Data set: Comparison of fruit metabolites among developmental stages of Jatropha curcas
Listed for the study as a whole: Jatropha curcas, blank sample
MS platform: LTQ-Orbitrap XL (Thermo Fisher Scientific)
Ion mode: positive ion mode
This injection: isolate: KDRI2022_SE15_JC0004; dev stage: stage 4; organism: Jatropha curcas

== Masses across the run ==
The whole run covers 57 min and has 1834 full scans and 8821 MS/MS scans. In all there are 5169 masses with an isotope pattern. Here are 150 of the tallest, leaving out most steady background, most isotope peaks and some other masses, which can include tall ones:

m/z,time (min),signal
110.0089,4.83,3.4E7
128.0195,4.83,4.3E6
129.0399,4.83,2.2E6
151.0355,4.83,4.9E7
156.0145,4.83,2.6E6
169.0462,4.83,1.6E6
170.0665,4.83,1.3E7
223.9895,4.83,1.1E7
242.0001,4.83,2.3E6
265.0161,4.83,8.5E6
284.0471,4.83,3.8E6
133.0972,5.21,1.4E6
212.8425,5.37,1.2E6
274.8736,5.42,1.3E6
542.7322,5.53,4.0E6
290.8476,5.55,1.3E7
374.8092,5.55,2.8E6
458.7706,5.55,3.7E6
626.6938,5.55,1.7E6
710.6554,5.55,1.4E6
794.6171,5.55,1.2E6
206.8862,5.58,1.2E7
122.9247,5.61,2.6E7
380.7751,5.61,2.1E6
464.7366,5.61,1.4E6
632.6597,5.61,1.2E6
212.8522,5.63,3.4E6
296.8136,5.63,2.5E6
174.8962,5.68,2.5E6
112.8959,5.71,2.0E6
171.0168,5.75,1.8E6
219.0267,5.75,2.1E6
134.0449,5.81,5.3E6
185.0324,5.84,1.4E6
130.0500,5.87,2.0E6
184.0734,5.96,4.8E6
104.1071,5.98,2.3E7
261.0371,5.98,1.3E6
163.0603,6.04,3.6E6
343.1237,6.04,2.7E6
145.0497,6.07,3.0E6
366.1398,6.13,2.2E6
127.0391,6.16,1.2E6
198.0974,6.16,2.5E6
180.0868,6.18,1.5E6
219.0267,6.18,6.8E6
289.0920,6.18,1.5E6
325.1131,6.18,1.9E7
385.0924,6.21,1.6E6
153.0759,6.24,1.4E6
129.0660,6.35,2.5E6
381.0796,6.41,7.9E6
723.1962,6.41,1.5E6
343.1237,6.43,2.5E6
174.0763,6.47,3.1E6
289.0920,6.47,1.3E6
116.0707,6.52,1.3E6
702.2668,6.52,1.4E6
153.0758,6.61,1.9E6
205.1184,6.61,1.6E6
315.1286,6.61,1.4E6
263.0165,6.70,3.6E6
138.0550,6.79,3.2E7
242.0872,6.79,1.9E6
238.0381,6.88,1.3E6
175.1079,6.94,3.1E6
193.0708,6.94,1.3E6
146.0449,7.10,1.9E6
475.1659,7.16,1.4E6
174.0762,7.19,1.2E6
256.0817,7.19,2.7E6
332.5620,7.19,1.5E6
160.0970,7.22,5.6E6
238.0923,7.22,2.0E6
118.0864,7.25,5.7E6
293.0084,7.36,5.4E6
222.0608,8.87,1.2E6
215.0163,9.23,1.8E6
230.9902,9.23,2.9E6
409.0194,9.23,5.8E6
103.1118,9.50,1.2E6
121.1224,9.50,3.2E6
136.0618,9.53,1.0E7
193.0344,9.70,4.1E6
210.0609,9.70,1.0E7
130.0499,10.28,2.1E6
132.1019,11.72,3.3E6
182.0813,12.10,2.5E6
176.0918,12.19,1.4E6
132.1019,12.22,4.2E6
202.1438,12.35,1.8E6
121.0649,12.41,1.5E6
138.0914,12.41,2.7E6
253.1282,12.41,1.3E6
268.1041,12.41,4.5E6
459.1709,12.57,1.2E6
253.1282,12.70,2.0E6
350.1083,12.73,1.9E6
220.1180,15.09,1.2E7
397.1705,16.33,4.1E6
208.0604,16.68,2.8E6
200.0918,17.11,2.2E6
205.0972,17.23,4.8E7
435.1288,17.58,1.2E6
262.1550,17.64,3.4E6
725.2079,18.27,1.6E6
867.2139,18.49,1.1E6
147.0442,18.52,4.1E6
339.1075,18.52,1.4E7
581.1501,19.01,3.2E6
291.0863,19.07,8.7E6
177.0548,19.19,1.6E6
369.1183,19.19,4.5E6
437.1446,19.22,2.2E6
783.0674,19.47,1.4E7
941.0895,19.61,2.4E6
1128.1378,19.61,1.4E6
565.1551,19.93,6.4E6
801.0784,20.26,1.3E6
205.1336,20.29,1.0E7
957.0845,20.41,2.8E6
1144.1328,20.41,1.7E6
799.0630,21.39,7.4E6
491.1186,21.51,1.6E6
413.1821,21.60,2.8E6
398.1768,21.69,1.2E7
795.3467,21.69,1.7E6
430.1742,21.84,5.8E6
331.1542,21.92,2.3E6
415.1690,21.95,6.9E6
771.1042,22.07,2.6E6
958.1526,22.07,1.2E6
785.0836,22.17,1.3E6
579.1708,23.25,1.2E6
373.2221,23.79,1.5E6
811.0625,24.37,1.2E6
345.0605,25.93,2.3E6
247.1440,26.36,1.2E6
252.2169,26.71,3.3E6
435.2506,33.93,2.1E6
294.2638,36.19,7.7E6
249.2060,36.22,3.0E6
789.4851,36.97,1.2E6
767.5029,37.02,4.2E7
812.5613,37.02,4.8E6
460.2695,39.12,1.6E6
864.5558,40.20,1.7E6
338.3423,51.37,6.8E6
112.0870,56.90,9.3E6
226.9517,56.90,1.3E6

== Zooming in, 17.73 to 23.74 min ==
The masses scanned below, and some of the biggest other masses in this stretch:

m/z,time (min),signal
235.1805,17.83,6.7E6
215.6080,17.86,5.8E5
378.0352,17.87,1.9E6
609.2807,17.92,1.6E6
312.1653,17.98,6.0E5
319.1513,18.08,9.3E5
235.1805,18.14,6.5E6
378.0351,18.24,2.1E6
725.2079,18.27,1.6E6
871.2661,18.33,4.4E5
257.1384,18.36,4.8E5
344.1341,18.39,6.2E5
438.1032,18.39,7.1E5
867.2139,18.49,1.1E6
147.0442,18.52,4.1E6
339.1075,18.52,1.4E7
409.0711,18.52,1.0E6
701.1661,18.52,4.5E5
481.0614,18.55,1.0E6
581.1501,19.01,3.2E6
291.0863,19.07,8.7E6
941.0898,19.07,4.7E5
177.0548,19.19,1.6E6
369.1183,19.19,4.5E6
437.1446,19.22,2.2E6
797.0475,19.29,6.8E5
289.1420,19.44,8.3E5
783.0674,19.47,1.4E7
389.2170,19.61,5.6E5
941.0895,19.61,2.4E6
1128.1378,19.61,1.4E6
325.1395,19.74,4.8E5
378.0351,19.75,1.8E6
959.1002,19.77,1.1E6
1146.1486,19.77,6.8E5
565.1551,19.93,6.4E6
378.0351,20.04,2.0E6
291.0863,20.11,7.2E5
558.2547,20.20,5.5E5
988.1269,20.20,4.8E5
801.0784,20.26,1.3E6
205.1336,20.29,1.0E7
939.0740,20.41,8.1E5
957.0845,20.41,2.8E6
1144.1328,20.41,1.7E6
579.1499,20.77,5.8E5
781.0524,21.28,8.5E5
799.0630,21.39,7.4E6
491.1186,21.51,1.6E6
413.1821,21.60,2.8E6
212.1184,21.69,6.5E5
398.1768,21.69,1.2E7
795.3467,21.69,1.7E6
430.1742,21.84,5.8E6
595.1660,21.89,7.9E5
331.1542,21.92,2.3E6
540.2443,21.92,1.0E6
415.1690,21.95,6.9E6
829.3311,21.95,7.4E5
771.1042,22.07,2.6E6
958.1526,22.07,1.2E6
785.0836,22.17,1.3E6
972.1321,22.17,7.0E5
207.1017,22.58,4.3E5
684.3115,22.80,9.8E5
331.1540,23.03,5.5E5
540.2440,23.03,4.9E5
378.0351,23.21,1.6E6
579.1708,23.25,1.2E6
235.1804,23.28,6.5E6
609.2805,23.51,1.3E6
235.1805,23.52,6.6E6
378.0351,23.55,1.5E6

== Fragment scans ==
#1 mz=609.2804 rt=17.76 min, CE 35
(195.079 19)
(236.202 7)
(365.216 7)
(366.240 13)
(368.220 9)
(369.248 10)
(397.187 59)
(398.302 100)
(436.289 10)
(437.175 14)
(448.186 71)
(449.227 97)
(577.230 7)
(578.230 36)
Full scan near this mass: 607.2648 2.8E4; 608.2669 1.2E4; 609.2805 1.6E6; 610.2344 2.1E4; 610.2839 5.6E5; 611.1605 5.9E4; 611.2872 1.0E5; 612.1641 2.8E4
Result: Ion formula probably C33H41N2O9+. This scan alone may not settle the call.
Peaks: m/z 195.079 C14H11O+; m/z 236.202 C15H26NO+; m/z 365.216 C17H33O8+; m/z 449.227 C23H33N2O7+ (loss of C10H8O2)

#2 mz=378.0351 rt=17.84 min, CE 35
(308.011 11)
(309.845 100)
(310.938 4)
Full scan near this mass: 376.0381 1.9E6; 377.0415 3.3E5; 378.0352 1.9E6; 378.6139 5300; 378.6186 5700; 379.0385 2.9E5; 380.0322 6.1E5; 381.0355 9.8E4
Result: Reads as inorganic or metal-containing ion. This scan alone may not settle the call.

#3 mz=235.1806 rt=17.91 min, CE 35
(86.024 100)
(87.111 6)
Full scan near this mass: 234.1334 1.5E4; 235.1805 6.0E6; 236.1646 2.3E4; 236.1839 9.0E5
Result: Ion formula probably C14H23N2O+. Much of the strong signal is not assigned to this ion.

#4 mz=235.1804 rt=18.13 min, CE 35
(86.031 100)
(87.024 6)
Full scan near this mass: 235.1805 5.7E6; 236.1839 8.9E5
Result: Ion formula probably C14H23N2O+. Much of the strong signal is not assigned to this ion.

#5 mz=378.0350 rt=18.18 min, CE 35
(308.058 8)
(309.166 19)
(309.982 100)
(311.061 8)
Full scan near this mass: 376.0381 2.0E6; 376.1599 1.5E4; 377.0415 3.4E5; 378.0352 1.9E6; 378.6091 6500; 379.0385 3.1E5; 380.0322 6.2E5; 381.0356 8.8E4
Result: Reads as inorganic or metal-containing ion.

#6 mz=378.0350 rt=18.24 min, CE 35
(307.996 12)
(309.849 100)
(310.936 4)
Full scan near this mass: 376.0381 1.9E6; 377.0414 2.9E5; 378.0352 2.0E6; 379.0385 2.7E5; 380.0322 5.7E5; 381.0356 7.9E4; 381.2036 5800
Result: Reads as inorganic or metal-containing ion. This scan alone may not settle the call.

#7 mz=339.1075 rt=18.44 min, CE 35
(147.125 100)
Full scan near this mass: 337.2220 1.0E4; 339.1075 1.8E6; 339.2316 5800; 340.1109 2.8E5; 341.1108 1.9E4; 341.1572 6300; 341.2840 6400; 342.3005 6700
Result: Reads as siloxane background ion. This scan alone may not settle the call.

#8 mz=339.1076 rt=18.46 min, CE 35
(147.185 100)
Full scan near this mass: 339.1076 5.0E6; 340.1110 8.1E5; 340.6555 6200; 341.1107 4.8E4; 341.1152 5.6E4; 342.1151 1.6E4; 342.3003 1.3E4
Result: Reads as siloxane background ion. This scan alone may not settle the call.

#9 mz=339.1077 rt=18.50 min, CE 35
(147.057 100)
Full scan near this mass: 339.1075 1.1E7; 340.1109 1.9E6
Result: Reads as siloxane background ion. This scan alone may not settle the call.

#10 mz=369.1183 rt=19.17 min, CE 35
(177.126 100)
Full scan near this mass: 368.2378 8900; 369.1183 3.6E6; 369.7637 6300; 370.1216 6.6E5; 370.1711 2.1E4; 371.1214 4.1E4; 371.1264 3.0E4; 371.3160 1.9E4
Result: Ion formula probably C17H21O9+. This scan alone may not settle the call.
Peaks: m/z 177.126 C12H17O+ (loss of C5H4O8)

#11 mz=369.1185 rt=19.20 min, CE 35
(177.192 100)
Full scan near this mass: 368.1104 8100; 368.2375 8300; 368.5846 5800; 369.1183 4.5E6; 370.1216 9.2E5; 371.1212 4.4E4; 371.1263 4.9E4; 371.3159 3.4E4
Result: Ion formula probably C17H21O9+. This scan alone may not settle the call. Much of the strong signal is not assigned to this ion.

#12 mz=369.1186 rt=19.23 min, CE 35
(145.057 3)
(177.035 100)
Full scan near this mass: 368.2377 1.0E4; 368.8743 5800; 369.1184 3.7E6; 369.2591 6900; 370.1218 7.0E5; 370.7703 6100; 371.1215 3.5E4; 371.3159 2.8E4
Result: Ion formula probably C17H21O9+. This scan alone may not settle the call. Much of the strong signal is not assigned to this ion.

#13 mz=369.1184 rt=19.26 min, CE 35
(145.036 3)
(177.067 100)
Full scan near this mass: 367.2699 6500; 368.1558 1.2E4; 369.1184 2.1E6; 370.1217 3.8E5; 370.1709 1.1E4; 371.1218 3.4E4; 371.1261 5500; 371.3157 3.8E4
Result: Ion formula probably C17H21O9+. This scan alone may not settle the call. Much of the strong signal is not assigned to this ion.

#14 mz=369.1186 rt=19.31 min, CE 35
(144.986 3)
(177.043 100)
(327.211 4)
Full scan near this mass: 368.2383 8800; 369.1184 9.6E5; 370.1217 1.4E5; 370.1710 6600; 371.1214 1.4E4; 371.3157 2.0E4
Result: Ion formula probably C17H21O9+. This scan alone may not settle the call. Much of the strong signal is not assigned to this ion.

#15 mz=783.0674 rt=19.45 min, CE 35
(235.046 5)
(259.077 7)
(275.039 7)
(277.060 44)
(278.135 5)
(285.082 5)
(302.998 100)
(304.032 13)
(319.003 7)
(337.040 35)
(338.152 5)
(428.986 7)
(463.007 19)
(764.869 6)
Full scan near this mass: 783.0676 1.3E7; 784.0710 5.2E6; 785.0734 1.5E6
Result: Ion formula probably C34H23O22+. This scan alone may not settle the call.
Peaks: m/z 259.077 C18H11O2+; m/z 275.039 C10H11O9+; m/z 302.998 C10H7O11+

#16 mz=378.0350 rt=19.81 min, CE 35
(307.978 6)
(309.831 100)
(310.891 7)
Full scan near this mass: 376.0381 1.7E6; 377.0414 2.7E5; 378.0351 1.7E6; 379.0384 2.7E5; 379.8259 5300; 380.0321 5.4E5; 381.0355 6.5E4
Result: Reads as inorganic or metal-containing ion. This scan alone may not settle the call.

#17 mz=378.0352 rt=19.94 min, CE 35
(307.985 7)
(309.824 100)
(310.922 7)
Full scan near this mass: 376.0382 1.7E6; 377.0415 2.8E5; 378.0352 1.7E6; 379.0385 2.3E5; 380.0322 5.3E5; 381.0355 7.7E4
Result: Reads as inorganic or metal-containing ion. This scan alone may not settle the call.

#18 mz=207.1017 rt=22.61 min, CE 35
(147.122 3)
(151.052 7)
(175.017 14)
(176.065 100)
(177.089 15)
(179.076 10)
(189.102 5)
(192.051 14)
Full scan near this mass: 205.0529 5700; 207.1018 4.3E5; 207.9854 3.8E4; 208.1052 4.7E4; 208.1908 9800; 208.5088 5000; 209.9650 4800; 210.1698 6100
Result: Ion formula probably C12H15O3+. This spectrum alone may not be enough to confirm it. Much of the strong signal is not assigned to this ion.

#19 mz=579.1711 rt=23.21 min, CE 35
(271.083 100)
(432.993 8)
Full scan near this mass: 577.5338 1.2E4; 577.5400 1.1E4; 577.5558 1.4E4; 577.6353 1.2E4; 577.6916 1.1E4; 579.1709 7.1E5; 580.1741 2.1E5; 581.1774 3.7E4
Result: Ion formula probably C27H31O14+. This scan alone may not settle the call.
Peaks: m/z 271.083 C12H15O7+
Chance of each structure: 0.21 Rhoifolin, CC1OC(OC2C(Oc3cc(O)c4c(=O)cc(-c5ccc(O)cc5)oc4c3)OC(CO)C(O)C2O)C(O)C(O)C1O as [M+H]+; 0.04 pelargonidin-3-O-rutinoside, CC1OC(OCC2OC(Oc3cc4c(O)cc(O)cc4[o+]c3-c3ccc(O)cc3)C(O)C(O)C2O)C(O)C(O)C1O as [M]+; 0.75 none of these

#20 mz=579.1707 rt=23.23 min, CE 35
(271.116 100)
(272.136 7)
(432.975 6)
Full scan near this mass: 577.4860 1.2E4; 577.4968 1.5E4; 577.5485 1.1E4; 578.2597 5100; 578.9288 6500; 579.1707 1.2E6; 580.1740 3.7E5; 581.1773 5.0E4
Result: Ion formula probably C27H31O14+. This scan alone may not settle the call.
Peaks: m/z 271.116 C13H19O6+
Chance of each structure: 0.21 Rhoifolin, CC1OC(OC2C(Oc3cc(O)c4c(=O)cc(-c5ccc(O)cc5)oc4c3)OC(CO)C(O)C2O)C(O)C(O)C1O as [M+H]+; 0.04 pelargonidin-3-O-rutinoside, CC1OC(OCC2OC(Oc3cc4c(O)cc(O)cc4[o+]c3-c3ccc(O)cc3)C(O)C(O)C2O)C(O)C(O)C1O as [M]+; 0.75 none of these

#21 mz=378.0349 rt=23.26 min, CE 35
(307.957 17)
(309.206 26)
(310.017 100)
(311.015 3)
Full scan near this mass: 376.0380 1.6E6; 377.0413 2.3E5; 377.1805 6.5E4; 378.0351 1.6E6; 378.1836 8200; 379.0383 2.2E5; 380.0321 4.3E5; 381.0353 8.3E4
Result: Reads as inorganic or metal-containing ion. This scan alone may not settle the call.

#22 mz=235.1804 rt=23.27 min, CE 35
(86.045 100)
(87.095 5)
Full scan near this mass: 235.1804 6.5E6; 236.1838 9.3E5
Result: Ion formula probably C14H23N2O+. Much of the strong signal is not assigned to this ion.

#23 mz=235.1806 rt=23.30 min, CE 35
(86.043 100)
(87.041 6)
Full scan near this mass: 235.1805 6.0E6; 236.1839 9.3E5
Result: Ion formula probably C14H23N2O+. Much of the strong signal is not assigned to this ion.

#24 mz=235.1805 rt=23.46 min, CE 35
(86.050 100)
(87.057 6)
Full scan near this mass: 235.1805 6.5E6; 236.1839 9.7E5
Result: Ion formula probably C14H23N2O+. Much of the strong signal is not assigned to this ion.

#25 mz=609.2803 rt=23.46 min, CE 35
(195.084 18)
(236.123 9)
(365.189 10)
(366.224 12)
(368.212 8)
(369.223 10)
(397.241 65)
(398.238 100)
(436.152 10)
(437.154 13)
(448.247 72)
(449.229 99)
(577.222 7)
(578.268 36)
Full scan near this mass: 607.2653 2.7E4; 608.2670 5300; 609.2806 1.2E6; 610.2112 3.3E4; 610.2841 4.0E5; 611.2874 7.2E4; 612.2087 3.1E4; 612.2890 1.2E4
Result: Ion formula probably C33H41N2O9+. This scan alone may not settle the call.
Peaks: m/z 437.154 C20H25N2O9+ (loss of C13H16); m/z 448.247 C28H34NO4+ (loss of C5H7NO5)

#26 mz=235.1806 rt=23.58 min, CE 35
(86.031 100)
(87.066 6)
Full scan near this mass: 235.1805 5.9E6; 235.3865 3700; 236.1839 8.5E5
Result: Ion formula probably C14H23N2O+. Much of the strong signal is not assigned to this ion.

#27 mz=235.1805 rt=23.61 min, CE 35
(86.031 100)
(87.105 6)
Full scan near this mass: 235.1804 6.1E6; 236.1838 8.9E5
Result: Ion formula probably C14H23N2O+. Much of the strong signal is not assigned to this ion.

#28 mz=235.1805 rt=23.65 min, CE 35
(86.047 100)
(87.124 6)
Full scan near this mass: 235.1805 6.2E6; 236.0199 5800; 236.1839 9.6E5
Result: Ion formula probably C14H23N2O+.

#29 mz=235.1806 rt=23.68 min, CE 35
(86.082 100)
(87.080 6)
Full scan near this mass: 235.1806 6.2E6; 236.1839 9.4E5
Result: Ion formula probably C14H23N2O+.
Peaks: m/z 87.080 C5H11O+ (loss of C9H12N2)

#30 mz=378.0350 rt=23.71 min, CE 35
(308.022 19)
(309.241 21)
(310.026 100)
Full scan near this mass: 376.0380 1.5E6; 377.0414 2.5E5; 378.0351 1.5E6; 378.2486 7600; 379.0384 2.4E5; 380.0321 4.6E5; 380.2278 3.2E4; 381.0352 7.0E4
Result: Reads as inorganic or metal-containing ion. This scan alone may not settle the call.

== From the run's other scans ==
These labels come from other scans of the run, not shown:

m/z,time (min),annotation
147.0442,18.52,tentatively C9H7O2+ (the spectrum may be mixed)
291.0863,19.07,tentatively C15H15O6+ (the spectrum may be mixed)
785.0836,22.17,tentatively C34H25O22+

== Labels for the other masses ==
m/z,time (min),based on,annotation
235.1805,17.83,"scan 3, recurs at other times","tentatively C14H23N2O+ (the spectrum may be mixed) (perhaps background, or a peak's tail)"
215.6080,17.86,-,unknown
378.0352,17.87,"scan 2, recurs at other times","probably an inorganic or metal-containing ion (perhaps background, or a peak's tail)"
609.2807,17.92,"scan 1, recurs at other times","tentatively C33H41N2O9+ (perhaps background, or a peak's tail)"
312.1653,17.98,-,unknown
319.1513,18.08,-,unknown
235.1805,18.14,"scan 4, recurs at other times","tentatively C14H23N2O+ (the spectrum may be mixed) (perhaps background, or a peak's tail)"
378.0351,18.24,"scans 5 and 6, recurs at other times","probably an inorganic or metal-containing ion (perhaps background, or a peak's tail)"
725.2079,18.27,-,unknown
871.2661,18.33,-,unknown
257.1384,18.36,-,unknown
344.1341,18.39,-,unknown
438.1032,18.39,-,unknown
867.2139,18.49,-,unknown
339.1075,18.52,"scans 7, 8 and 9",probably a siloxane background ion
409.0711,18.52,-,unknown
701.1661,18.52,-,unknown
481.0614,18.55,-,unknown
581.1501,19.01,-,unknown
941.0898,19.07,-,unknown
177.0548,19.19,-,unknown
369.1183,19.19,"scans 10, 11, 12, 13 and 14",tentatively C17H21O9+
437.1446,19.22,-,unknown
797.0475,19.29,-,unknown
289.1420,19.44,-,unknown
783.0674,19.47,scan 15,tentatively C34H23O22+
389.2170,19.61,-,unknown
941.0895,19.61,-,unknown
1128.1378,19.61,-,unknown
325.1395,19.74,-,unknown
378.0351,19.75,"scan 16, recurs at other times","probably an inorganic or metal-containing ion (perhaps background, or a peak's tail)"
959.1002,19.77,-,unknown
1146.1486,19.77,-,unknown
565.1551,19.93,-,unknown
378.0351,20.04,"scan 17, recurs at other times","probably an inorganic or metal-containing ion (perhaps background, or a peak's tail)"
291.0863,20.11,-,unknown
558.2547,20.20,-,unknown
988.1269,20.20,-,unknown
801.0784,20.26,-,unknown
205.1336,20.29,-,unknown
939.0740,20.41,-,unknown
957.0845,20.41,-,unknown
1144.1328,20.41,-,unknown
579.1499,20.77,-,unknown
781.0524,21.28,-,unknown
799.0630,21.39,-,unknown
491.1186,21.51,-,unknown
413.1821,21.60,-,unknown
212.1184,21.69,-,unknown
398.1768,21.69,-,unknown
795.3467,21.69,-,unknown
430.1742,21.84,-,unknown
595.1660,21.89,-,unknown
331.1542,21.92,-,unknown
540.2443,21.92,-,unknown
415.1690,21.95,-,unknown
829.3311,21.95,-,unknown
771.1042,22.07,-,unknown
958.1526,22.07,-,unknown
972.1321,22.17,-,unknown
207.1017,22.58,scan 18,tentatively C12H15O3+ (the spectrum may be mixed)
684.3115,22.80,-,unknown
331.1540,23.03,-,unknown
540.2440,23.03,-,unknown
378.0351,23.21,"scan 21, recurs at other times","probably an inorganic or metal-containing ion (perhaps background, or a peak's tail)"
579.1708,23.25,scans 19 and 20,tentatively C27H31O14+
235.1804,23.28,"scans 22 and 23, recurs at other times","tentatively C14H23N2O+ (the spectrum may be mixed) (perhaps background, or a peak's tail)"
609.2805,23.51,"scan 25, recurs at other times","tentatively C33H41N2O9+ (perhaps background, or a peak's tail)"
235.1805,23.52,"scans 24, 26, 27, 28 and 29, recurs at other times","tentatively C14H23N2O+ (the spectrum may be mixed) (perhaps background, or a peak's tail)"
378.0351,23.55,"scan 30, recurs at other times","probably an inorganic or metal-containing ion (perhaps background, or a peak's tail)"